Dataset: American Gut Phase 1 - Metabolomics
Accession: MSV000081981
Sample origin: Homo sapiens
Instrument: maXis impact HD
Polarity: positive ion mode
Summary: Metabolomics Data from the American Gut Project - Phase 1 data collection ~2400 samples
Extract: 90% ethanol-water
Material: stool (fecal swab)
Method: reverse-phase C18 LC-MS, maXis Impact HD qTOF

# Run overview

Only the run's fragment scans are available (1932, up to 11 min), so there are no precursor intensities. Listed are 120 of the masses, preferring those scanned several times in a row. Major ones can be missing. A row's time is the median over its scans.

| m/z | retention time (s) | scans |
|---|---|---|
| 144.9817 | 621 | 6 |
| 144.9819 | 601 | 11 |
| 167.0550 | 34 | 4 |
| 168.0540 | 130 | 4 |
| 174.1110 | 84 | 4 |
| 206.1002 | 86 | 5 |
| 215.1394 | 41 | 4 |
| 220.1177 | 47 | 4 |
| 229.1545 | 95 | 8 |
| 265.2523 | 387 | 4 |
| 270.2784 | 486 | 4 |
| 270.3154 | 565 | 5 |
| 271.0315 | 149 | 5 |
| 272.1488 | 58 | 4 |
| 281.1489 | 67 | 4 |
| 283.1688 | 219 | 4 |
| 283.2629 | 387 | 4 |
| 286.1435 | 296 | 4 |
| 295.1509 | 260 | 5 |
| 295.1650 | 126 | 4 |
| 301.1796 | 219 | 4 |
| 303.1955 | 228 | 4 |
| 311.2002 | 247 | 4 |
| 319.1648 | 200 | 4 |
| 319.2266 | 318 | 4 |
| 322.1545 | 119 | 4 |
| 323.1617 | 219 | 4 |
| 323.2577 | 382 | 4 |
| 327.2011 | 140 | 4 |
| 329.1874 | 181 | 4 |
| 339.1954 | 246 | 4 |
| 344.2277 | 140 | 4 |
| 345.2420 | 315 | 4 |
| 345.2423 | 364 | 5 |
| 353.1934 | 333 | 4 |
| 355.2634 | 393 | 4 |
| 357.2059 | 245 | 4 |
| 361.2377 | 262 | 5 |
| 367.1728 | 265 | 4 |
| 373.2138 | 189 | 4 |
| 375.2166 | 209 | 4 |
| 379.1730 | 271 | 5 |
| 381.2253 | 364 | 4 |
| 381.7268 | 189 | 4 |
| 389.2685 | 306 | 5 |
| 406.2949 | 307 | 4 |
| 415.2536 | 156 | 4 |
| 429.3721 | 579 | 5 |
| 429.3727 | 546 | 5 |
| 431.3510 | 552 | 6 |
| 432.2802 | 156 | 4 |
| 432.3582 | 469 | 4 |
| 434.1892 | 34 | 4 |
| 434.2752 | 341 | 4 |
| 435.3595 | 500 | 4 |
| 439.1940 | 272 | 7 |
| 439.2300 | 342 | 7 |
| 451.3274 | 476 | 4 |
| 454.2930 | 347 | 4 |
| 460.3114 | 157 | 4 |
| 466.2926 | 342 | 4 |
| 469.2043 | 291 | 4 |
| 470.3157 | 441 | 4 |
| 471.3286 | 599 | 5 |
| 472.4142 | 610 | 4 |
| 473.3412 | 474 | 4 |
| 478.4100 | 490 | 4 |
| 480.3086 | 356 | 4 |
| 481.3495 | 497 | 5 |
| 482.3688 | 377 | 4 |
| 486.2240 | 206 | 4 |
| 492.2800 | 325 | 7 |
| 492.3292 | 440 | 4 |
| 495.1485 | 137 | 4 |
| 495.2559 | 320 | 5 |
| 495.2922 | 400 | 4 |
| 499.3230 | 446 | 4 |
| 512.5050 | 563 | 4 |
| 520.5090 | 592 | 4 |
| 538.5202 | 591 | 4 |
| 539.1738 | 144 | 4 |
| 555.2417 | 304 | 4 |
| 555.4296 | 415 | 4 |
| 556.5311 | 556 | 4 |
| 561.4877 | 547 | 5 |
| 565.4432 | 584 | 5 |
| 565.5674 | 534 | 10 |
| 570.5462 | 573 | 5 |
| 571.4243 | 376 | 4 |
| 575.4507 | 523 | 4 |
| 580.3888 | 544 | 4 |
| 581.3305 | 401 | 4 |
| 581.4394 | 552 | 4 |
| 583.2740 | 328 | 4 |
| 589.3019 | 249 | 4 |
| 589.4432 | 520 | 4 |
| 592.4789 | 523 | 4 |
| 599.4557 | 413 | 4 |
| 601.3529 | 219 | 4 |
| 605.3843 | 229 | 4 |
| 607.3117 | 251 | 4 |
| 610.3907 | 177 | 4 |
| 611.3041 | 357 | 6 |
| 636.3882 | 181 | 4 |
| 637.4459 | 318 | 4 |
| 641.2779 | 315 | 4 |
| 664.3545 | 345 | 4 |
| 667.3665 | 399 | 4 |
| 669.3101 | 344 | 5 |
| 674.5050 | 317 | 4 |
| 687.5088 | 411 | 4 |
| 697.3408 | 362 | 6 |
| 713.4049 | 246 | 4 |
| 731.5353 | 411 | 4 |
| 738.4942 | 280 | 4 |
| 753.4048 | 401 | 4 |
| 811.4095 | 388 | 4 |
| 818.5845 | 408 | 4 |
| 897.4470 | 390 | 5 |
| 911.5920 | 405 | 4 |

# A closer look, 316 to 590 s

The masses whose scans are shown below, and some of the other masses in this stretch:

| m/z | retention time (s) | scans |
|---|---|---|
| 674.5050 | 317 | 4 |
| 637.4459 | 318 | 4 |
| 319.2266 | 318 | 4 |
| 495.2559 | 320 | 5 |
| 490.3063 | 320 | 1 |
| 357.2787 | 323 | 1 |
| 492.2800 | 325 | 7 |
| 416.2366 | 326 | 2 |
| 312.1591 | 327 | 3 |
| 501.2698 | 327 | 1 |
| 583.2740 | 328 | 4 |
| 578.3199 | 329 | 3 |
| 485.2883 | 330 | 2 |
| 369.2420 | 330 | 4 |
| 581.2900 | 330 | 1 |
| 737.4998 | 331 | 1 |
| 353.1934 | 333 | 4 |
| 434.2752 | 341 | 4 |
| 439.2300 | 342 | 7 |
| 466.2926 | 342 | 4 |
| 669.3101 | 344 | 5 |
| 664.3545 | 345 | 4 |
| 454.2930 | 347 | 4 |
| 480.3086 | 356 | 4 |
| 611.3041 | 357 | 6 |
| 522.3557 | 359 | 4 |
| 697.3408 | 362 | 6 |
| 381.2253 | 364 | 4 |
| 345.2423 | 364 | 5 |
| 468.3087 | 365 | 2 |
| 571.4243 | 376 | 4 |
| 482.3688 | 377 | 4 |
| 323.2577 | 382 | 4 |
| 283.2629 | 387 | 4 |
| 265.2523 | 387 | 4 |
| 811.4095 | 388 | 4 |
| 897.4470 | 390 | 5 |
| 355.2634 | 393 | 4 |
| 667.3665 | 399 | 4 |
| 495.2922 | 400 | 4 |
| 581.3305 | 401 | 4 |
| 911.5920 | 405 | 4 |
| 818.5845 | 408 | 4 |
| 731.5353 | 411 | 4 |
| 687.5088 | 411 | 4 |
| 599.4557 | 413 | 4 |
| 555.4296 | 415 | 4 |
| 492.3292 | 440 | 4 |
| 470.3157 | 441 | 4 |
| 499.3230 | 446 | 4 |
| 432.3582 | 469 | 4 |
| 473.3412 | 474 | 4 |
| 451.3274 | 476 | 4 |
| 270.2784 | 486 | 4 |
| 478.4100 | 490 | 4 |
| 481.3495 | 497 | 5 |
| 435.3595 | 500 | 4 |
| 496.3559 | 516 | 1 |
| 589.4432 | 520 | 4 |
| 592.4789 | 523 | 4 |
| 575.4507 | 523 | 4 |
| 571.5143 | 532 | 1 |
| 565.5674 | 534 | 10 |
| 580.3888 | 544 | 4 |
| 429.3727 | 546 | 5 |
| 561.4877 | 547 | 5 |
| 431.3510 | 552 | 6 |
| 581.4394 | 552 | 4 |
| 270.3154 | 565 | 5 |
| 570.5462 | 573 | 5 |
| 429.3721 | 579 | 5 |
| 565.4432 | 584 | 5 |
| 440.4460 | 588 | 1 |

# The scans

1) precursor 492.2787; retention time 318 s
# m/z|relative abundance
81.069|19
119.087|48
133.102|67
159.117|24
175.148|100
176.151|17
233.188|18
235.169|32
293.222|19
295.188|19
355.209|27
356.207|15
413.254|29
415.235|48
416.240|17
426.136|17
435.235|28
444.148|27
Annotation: Ion formula C23H42NO10+; adduct and structure open. This scan alone may not settle the call.

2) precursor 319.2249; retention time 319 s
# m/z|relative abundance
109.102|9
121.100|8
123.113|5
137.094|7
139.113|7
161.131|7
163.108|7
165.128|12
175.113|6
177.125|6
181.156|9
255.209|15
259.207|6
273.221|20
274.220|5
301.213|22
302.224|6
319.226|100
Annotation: Ion formula probably C20H31O3+. This scan alone may not settle the call.

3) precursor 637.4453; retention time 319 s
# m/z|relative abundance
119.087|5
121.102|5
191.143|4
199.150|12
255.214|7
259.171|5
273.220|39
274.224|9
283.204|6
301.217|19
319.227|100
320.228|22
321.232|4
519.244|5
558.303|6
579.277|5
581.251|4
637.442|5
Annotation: Ion formula probably C40H61O6+. This scan alone may not settle the call.
Peaks:
m/z 637.442 C40H61O6+ precursor
m/z 319.227 C20H31O3+
m/z 301.217 C20H29O2+
m/z 283.204 C20H27O+
m/z 273.220 C19H29O+
m/z 191.143 C13H19O+
m/z 121.102 C9H13+

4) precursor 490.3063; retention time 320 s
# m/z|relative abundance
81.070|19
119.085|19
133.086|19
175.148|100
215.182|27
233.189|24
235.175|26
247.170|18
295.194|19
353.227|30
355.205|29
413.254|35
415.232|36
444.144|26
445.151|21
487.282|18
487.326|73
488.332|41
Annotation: Low-mass fragments fit 133.086 C6H13O3+, 119.085 C9H11+, 81.070 C6H9+. Commonly read as 133.086 (polyethylene glycol unit), though other structures fit. No formula scored well. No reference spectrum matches.

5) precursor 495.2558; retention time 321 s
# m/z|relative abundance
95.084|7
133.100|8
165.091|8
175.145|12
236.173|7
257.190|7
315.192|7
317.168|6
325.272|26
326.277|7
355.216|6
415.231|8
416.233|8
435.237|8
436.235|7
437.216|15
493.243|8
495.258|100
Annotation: Ion formula probably C24H40NaO9+.

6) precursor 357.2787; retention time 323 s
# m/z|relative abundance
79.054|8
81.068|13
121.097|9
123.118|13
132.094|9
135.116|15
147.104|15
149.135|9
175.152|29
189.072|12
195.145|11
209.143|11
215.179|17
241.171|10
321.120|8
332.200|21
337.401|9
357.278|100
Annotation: Ion formula probably C24H37O2+.

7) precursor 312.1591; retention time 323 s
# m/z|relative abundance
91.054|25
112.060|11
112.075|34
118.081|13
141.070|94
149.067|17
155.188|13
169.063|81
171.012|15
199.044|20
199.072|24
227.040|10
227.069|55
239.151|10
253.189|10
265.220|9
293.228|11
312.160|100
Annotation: [M+H]+ of C19H21NO3, probably Piperettine, O=C(C=CC=CC=Cc1ccc2c(c1)OCO2)N1CCCCC1.

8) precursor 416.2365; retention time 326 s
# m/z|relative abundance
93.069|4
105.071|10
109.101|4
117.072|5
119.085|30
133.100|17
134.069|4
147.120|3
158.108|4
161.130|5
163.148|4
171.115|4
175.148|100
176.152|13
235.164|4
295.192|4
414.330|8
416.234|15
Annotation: [M+H]+ of C23H33N3O2S; best candidate, uncertain: Cc1cc(C(C)(C)C)cc(C)c1CN1CCN(c2ccc(S(N)(=O)=O)cc2)CC1.
Ranked candidates for C23H33N3O2S [M+H]+:
Cc1cc(C(C)(C)C)cc(C)c1CN1CCN(c2ccc(S(N)(=O)=O)cc2)CC1: 0.50
other: 0.50
Peaks:
m/z 416.234 C23H34N3O2S+ precursor
m/z 175.148 C13H19+
m/z 133.100 C10H13+
m/z 119.085 C9H11+
m/z 117.072 C6H13S+
m/z 109.101 C8H13+

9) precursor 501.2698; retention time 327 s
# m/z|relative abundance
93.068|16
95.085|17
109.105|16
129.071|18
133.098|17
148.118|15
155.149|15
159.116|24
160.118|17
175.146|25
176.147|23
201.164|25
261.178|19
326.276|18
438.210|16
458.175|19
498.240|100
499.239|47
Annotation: Ion formula probably C25H41O10+. This scan alone may not settle the call. Some main peaks are unassigned, so the spectrum may be mixed.

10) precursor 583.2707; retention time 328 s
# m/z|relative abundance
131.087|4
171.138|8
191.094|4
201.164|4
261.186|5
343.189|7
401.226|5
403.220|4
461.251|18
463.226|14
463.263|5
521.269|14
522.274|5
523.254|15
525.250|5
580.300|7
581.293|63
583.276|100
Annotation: Low-mass fragments fit 171.138 C10H19O2+. No formula scored well. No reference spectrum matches.

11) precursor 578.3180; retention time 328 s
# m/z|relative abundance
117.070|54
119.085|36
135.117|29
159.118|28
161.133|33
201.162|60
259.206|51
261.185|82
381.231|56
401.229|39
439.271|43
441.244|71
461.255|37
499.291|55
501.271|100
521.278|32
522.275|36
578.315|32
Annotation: Ion formula probably C27H48NO12+. This scan alone may not settle the call.

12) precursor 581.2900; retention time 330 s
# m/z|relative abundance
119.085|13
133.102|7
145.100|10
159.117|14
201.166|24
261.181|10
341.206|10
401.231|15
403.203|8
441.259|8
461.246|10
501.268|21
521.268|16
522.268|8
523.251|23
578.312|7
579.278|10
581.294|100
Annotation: Ion formula probably C28H46NaO11+. This scan alone may not settle the call.

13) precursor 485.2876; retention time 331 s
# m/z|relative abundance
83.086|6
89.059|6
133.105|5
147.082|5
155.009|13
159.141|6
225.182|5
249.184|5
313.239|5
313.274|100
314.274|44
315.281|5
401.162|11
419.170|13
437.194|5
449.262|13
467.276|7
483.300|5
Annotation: Probably LPG 16:0, C22H45O9P, as [M+H]+.
Peaks:
m/z 467.276 C22H44O8P+
m/z 313.274 C19H37O3+
m/z 249.184 C16H25O2+
m/z 89.059 C4H9O2+
m/z 83.086 C6H11+

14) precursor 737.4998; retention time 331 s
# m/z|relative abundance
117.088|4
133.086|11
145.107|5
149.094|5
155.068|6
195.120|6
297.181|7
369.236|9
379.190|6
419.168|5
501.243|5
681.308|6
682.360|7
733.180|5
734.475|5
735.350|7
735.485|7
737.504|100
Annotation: Ion formula C36H74NaO13+; adduct and structure open. Another ion of the same compound would help confirm this.

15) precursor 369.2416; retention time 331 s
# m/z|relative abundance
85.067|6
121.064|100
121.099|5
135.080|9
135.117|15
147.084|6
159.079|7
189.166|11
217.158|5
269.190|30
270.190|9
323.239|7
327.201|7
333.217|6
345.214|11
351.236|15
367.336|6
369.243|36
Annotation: Ion formula probably C24H33O3+. This scan alone may not settle the call.
Ranked candidates for C24H32O3 [M+H]+:
CCC=CCOC1CC2C(CCC3(C)C(=O)CCC23)C2(C)C=CC(=O)C=C12: 0.08
CC12C=CC(=O)C=C1CCC1C2CCC2(C)C(OC3=CCCC3O)CCC12 (in silico): 0.04
C=CCC1CC2=CC(=O)C=CC2(C)C2CCC3(C)C(OC(C)=O)CCC3C12: 0.04
3-Oxochola-1,4,6-trien-24-oic acid, CC(CCC(=O)O)C1CCC2C3C=CC4=CC(=O)C=CC4(C)C3CCC12C: 0.04
CC(C=CC(=O)O)C1CCC2C3CCC4=CC(=O)C=CC4(C)C3CCC12C: 0.04
other: 0.76
Peaks:
m/z 369.243 C24H33O3+ precursor
m/z 269.190 C19H25O+
m/z 217.158 C15H21O+
m/z 135.117 C10H15+
m/z 135.080 C9H11O+
m/z 121.064 C8H9O+

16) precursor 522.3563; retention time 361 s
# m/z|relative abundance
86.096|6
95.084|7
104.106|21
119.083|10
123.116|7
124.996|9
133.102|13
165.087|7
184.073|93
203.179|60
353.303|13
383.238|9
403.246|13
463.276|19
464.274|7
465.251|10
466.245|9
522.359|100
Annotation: Level 3: LPC 18:1 | C26H52NO7P | [M+H]+.
Peaks:
m/z 522.359 C26H53NO7P+ precursor
m/z 203.179 C15H23+
m/z 184.073 C5H15NO4P+
m/z 133.102 C10H13+
m/z 123.116 C9H15+
m/z 104.106 C5H14NO+
m/z 86.096 C5H12N+

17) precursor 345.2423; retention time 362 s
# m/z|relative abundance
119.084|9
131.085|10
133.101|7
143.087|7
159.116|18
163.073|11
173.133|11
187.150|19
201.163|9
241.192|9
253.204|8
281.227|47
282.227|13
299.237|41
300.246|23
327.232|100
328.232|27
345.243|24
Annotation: Ion formula C22H33O3+; adduct and structure open.
Peaks:
m/z 345.243 C22H33O3+ precursor
m/z 327.232 C22H31O2+
m/z 299.237 C21H31O+
m/z 281.227 C21H29+
m/z 201.163 C15H21+
m/z 173.133 C13H17+
m/z 159.116 C12H15+
m/z 133.101 C10H13+
m/z 131.085 C10H11+
m/z 119.084 C9H11+

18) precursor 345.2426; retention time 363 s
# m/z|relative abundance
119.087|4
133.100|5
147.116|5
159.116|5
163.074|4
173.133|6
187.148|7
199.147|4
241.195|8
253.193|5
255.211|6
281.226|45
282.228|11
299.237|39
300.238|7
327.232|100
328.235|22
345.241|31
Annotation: Ion formula C22H33O3+; adduct and structure open.
Peaks:
m/z 345.241 C22H33O3+ precursor
m/z 327.232 C22H31O2+
m/z 299.237 C21H31O+
m/z 281.226 C21H29+
m/z 255.211 C19H27+
m/z 241.195 C18H25+
m/z 199.147 C15H19+
m/z 187.148 C14H19+
m/z 173.133 C13H17+
m/z 163.074 C10H11O2+
m/z 159.116 C12H15+
m/z 147.116 C11H15+
m/z 133.100 C10H13+

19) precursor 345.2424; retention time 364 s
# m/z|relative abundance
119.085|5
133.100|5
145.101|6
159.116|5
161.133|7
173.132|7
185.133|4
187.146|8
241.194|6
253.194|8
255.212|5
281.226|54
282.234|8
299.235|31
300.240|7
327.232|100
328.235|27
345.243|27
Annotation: Ion formula C22H33O3+; adduct and structure open.
Peaks:
m/z 345.243 C22H33O3+ precursor
m/z 327.232 C22H31O2+
m/z 281.226 C21H29+
m/z 241.194 C18H25+
m/z 185.133 C14H17+
m/z 173.132 C13H17+
m/z 161.133 C12H17+
m/z 159.116 C12H15+
m/z 145.101 C11H13+
m/z 119.085 C9H11+

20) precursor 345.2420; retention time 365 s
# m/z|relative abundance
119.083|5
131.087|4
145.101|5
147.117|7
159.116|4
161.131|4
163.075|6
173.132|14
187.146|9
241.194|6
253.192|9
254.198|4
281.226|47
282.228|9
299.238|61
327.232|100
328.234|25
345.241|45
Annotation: Ion formula C22H33O3+; adduct and structure open.
Peaks:
m/z 345.241 C22H33O3+ precursor
m/z 327.232 C22H31O2+
m/z 281.226 C21H29+
m/z 241.194 C18H25+
m/z 173.132 C13H17+
m/z 163.075 C10H11O2+
m/z 159.116 C12H15+
m/z 147.117 C11H15+
m/z 145.101 C11H13+

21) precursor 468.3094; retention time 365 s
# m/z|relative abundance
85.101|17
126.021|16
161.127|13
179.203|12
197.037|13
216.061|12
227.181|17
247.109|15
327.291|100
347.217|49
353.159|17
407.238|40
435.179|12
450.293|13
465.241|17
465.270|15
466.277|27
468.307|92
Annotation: lysophosphatidylethanolamine; LPE 17:0; C22H46NO7P; [M+H]+.
Peaks:
m/z 468.307 C22H47NO7P+ precursor
m/z 247.109 C11H20O4P+
m/z 197.037 C9H10O3P+
m/z 85.101 C6H13+

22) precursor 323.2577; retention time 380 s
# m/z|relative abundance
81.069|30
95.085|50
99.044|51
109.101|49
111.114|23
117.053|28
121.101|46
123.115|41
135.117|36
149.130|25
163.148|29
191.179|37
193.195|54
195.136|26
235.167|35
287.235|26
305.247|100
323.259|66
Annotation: Ion formula C20H35O3+; adduct and structure open.
Peaks:
m/z 323.259 C20H35O3+ precursor
m/z 305.247 C20H33O2+
m/z 287.235 C20H31O+
m/z 193.195 C14H25+
m/z 191.179 C14H23+
m/z 163.148 C12H19+
m/z 135.117 C10H15+
m/z 121.101 C9H13+
m/z 109.101 C8H13+
m/z 99.044 C5H7O2+
m/z 95.085 C7H11+
m/z 81.069 C6H9+

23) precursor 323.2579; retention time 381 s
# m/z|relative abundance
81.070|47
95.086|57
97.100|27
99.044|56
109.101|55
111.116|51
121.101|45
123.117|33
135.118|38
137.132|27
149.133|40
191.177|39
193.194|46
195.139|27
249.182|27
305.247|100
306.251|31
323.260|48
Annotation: Ion formula C20H35O3+; adduct and structure open.
Peaks:
m/z 323.260 C20H35O3+ precursor
m/z 305.247 C20H33O2+
m/z 193.194 C14H25+
m/z 149.133 C11H17+
m/z 137.132 C10H17+
m/z 135.118 C10H15+
m/z 123.117 C9H15+
m/z 121.101 C9H13+
m/z 109.101 C8H13+
m/z 99.044 C5H7O2+
m/z 95.086 C7H11+
m/z 81.070 C6H9+

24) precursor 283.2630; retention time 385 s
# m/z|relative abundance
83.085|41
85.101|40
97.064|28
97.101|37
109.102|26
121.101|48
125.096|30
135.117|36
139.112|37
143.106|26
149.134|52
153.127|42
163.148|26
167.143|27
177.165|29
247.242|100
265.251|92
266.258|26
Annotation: Ion formula C18H35O2+; adduct and structure open.
Peaks:
m/z 265.251 C18H33O+
m/z 247.242 C18H31+
m/z 167.143 C11H19O+
m/z 153.127 C10H17O+
m/z 143.106 C8H15O2+
m/z 139.112 C9H15O+
m/z 135.117 C10H15+
m/z 125.096 C8H13O+
m/z 121.101 C9H13+
m/z 97.101 C7H13+
m/z 97.064 C6H9O+
m/z 85.101 C6H13+
m/z 83.085 C6H11+

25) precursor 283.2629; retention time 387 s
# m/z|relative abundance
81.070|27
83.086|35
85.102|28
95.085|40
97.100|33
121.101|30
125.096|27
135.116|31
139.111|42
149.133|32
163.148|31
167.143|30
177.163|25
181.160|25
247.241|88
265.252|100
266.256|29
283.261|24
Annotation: Ion formula C18H35O2+; adduct and structure open.
Peaks:
m/z 283.261 C18H35O2+ precursor
m/z 265.252 C18H33O+
m/z 247.241 C18H31+
m/z 167.143 C11H19O+
m/z 139.111 C9H15O+
m/z 135.116 C10H15+
m/z 125.096 C8H13O+
m/z 121.101 C9H13+
m/z 97.100 C7H13+
m/z 95.085 C7H11+
m/z 85.102 C6H13+
m/z 83.086 C6H11+
m/z 81.070 C6H9+

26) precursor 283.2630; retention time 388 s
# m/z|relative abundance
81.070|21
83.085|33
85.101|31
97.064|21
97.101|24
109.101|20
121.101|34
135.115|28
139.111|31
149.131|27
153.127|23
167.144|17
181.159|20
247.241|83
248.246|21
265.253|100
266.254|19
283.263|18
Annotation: Ion formula C18H35O2+; adduct and structure open.
Peaks:
m/z 283.263 C18H35O2+ precursor
m/z 265.253 C18H33O+
m/z 247.241 C18H31+
m/z 181.159 C12H21O+
m/z 167.144 C11H19O+
m/z 153.127 C10H17O+
m/z 139.111 C9H15O+
m/z 121.101 C9H13+
m/z 109.101 C8H13+
m/z 97.101 C7H13+
m/z 97.064 C6H9O+
m/z 85.101 C6H13+
m/z 83.085 C6H11+
m/z 81.070 C6H9+

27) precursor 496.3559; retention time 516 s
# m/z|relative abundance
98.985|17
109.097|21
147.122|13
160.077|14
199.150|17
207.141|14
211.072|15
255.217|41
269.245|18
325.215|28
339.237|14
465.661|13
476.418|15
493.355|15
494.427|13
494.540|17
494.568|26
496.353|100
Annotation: No formula scored well. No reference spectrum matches.

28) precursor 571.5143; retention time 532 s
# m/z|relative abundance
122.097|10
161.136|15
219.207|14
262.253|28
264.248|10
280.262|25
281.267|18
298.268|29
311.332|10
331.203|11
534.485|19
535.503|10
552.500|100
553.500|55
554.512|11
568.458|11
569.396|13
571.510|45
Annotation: Ion formula probably C34H68NO5+. The selected precursor is its M+1 isotope peak.

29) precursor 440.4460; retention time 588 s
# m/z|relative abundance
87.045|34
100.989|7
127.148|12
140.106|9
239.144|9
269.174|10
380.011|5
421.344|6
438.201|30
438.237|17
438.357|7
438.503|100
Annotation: Ion formula probably C28H58NO2+. Some main peaks are unassigned, so the spectrum may be mixed.

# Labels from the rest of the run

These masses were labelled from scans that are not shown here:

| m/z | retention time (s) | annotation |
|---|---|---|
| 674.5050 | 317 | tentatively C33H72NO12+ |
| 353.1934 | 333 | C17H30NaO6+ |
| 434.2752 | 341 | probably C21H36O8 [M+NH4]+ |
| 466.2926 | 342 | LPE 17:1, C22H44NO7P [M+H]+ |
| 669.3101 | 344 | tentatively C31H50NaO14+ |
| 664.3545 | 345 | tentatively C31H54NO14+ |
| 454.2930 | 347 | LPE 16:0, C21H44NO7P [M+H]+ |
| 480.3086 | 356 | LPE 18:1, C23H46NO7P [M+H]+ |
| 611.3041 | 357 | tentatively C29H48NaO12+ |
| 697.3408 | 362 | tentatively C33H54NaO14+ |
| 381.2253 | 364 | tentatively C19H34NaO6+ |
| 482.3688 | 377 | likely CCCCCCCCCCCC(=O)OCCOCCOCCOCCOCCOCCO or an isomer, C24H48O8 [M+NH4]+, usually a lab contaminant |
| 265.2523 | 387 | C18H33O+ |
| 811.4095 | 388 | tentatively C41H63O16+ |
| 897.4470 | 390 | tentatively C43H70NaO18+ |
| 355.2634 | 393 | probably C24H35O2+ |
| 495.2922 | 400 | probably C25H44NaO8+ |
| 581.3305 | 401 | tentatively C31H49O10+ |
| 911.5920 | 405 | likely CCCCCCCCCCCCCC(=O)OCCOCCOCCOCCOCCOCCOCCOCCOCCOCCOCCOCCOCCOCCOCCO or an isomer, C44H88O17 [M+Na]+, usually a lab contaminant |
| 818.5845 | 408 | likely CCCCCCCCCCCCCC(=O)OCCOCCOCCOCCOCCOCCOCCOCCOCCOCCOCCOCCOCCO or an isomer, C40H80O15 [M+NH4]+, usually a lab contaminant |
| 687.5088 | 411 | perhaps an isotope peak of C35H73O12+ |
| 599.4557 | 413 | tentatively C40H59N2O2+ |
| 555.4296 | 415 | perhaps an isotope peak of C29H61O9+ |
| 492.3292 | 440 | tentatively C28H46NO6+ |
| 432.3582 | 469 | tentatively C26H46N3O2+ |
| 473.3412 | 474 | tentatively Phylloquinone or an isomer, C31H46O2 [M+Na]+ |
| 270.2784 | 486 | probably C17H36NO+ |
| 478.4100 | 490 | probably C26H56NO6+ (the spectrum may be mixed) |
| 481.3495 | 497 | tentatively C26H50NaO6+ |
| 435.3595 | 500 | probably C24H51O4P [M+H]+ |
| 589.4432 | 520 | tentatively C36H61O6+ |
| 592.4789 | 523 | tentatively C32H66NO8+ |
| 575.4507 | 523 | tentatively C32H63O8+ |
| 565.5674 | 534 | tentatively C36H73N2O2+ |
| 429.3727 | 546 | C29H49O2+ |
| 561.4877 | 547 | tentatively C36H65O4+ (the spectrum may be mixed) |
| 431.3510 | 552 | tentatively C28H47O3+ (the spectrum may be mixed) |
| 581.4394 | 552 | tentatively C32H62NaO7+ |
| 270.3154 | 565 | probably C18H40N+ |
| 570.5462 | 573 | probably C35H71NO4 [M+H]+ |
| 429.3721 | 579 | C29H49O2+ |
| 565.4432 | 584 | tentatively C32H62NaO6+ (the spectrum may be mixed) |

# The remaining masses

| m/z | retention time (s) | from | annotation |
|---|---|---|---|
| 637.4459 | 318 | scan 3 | tentatively C40H61O6+ |
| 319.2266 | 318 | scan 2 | tentatively C20H31O3+ |
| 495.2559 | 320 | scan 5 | tentatively C24H40NaO9+ |
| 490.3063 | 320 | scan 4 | unlabelled |
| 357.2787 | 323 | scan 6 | tentatively C24H37O2+ |
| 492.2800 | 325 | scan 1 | probably C23H42NO10+ |
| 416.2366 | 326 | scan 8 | tentatively Cc1cc(C(C)(C)C)cc(C)c1CN1CCN(c2ccc(S(N)(=O)=O)cc2)CC1, C23H33N3O2S [M+H]+ |
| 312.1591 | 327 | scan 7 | likely Piperettine, C19H21NO3 [M+H]+ |
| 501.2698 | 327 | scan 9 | tentatively C25H41O10+ (the spectrum may be mixed) |
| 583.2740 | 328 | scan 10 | unlabelled |
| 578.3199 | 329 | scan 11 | tentatively C27H48NO12+ |
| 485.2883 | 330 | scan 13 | likely LPG 16:0, C22H45O9P [M+H]+ |
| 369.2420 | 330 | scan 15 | tentatively C24H33O3+ |
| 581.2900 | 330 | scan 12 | tentatively C28H46NaO11+ |
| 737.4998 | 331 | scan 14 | probably C36H74NaO13+ |
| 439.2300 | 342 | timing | probably [M+Na]+ of the molecule that gives 434.2752 (C21H36O8) |
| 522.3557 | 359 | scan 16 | LPC 18:1, C26H52NO7P [M+H]+ |
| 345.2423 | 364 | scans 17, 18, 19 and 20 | C22H33O3+ |
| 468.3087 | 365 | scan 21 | LPE 17:0, C22H46NO7P [M+H]+ |
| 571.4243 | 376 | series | likely an ethoxylated polymer, one of a series with steps of C2H4O |
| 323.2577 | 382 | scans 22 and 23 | C20H35O3+ |
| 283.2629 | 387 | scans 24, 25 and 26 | C18H35O2+ |
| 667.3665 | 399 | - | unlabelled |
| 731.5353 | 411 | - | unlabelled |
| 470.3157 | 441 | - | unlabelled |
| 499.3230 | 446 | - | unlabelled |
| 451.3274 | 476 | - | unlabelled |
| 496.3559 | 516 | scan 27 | unlabelled |
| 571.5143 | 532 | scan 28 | perhaps an isotope peak of C34H68NO5+ |
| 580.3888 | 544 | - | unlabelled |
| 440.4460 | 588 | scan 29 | tentatively C28H58NO2+ (the spectrum may be mixed) |

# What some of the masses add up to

- At 341 s, 2 masses probably come from one molecule, C21H36O8: 434.2752 [M+NH4]+ and 439.2300 [M+Na]+.